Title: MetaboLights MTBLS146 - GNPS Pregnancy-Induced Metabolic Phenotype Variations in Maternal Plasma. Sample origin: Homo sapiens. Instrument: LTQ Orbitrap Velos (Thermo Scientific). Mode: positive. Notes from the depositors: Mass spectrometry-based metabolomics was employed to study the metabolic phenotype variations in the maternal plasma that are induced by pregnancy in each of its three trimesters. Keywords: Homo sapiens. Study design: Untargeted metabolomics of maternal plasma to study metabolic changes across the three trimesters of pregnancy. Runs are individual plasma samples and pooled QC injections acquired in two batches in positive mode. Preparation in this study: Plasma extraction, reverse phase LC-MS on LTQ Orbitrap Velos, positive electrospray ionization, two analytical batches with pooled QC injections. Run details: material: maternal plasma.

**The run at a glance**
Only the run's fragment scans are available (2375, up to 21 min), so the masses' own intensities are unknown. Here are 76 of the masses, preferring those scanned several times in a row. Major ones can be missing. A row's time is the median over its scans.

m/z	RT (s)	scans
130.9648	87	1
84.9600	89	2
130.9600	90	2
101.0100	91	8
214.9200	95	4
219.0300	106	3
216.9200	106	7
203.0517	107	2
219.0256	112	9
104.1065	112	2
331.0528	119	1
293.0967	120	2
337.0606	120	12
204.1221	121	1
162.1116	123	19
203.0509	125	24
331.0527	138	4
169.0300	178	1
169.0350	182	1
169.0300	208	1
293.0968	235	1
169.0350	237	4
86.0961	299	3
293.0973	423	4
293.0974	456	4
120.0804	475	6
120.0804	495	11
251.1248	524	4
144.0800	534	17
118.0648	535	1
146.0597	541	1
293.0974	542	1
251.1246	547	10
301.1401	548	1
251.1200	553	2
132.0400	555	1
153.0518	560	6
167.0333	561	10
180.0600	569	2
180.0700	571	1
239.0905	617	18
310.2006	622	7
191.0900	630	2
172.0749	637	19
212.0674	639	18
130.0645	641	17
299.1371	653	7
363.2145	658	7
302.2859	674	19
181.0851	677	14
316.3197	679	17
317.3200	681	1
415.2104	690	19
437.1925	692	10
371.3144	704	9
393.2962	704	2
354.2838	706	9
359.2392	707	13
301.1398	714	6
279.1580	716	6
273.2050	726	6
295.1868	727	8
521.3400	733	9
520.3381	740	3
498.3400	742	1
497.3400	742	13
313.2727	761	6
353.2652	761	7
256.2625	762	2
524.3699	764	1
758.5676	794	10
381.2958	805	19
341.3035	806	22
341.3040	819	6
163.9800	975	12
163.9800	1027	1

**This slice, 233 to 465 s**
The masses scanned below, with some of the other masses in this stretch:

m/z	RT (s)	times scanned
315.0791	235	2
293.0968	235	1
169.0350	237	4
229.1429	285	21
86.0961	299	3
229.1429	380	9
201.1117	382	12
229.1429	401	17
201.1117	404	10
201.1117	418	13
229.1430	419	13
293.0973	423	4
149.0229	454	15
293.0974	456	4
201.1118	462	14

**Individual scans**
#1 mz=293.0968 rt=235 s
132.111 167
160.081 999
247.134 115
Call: Best ion formula, uncertain: C10H17N2O8+. This ion alone may not settle the call.

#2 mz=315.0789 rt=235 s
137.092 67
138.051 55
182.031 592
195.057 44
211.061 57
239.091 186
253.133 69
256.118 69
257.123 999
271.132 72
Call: Best ion formula, uncertain: C10H16N2NaO8+. A better scan would help confirm this. Some main peaks are unassigned, so the spectrum may be mixed.

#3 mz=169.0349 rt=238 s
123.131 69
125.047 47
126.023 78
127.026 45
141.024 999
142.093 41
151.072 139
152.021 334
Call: The ion is C5H5N4O3+. A better scan would help confirm this. Some main peaks are unassigned, so the spectrum may be mixed.

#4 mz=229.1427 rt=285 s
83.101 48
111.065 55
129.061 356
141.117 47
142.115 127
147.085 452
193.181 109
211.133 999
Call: Best ion formula, uncertain: C12H21O4+. A better scan would help confirm this. Some main peaks are unassigned, so the spectrum may be mixed.

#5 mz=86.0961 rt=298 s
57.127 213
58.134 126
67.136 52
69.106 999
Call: Best ion formula, uncertain: C5H12N+. A better scan would help confirm this. Some main peaks are unassigned, so the spectrum may be mixed.

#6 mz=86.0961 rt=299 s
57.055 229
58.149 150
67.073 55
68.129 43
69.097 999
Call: Best ion formula, uncertain: C5H12N+. A better scan would help confirm this. Some main peaks are unassigned, so the spectrum may be mixed.

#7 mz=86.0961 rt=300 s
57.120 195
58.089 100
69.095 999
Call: Best ion formula, uncertain: C5H12N+. A better scan would help confirm this. Some main peaks are unassigned, so the spectrum may be mixed.

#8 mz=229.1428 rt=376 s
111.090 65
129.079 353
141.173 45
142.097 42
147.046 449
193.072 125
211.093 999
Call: Best ion formula, uncertain: C12H21O4+. A better scan would help confirm this. Some main peaks are unassigned, so the spectrum may be mixed.

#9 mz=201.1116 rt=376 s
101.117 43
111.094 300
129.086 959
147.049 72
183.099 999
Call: Best ion formula, uncertain: C10H17O4+. A better scan would help confirm this. Some main peaks are unassigned, so the spectrum may be mixed.

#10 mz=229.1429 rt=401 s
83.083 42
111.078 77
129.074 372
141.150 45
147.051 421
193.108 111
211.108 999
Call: The ion is C12H21O4+. A better scan would help confirm this. Some main peaks are unassigned, so the spectrum may be mixed.

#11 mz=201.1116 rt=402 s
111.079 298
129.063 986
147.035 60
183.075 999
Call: Best ion formula, uncertain: C10H17O4+. A better scan would help confirm this. Some main peaks are unassigned, so the spectrum may be mixed.

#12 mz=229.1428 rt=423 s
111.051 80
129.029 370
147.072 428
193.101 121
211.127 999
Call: Best ion formula, uncertain: C12H21O4+. A better scan would help confirm this. Some main peaks are unassigned, so the spectrum may be mixed.

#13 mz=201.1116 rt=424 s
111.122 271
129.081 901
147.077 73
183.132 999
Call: Best ion formula, uncertain: C10H17O4+. A better scan would help confirm this. Some main peaks are unassigned, so the spectrum may be mixed.

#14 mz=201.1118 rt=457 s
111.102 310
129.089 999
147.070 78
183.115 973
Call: Best ion formula, uncertain: C10H17O4+. A better scan would help confirm this. Some main peaks are unassigned, so the spectrum may be mixed.

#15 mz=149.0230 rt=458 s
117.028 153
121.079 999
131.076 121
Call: Best ion formula, uncertain: C8H5O3+. A better scan would help confirm this. Some main peaks are unassigned, so the spectrum may be mixed.

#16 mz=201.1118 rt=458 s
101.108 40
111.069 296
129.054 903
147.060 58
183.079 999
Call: Best ion formula, uncertain: C10H17O4+. A better scan would help confirm this. Some main peaks are unassigned, so the spectrum may be mixed.

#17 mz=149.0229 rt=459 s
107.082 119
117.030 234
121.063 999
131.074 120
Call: Best ion formula, uncertain: C8H5O3+. A better scan would help confirm this. Some main peaks are unassigned, so the spectrum may be mixed.

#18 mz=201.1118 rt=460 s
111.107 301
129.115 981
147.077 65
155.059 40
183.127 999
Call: Best ion formula, uncertain: C10H17O4+. A better scan would help confirm this. Some main peaks are unassigned, so the spectrum may be mixed.

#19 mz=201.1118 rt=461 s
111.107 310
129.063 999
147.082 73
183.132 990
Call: Best ion formula, uncertain: C10H17O4+. A better scan would help confirm this. Some main peaks are unassigned, so the spectrum may be mixed.

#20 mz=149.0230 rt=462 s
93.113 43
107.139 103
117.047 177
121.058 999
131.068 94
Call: Best ion formula, uncertain: C8H5O3+. A better scan would help confirm this. Some main peaks are unassigned, so the spectrum may be mixed.

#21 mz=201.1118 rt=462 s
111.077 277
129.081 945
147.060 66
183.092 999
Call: Best ion formula, uncertain: C10H17O4+. A better scan would help confirm this. Some main peaks are unassigned, so the spectrum may be mixed.

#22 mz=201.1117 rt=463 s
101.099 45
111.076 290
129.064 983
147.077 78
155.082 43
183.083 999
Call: Best ion formula, uncertain: C10H17O4+. A better scan would help confirm this. Some main peaks are unassigned, so the spectrum may be mixed.

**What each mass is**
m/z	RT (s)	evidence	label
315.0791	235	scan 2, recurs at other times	tentatively C10H16N2NaO8+ (the spectrum may be mixed) (perhaps background, or a peak's tail)
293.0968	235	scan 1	tentatively C10H17N2O8+
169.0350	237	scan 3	probably C5H5N4O3+ (the spectrum may be mixed)
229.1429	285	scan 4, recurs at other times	tentatively C12H21O4+ (the spectrum may be mixed) (perhaps background, or a peak's tail)
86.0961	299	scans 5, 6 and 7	tentatively C5H12N+ (the spectrum may be mixed)
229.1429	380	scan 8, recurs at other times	tentatively C12H21O4+ (the spectrum may be mixed) (perhaps background, or a peak's tail)
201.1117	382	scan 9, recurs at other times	tentatively C10H17O4+ (the spectrum may be mixed) (perhaps background, or a peak's tail)
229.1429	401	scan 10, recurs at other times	probably C12H21O4+ (the spectrum may be mixed) (perhaps background, or a peak's tail)
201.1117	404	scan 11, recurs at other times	tentatively C10H17O4+ (the spectrum may be mixed) (perhaps background, or a peak's tail)
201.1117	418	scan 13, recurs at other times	tentatively C10H17O4+ (the spectrum may be mixed) (perhaps background, or a peak's tail)
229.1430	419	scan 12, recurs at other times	tentatively C12H21O4+ (the spectrum may be mixed) (perhaps background, or a peak's tail)
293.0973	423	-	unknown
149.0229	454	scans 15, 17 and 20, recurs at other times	tentatively C8H5O3+ (the spectrum may be mixed) (perhaps background, or a peak's tail)
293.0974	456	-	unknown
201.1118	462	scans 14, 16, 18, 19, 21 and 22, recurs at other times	tentatively C10H17O4+ (the spectrum may be mixed) (perhaps background, or a peak's tail)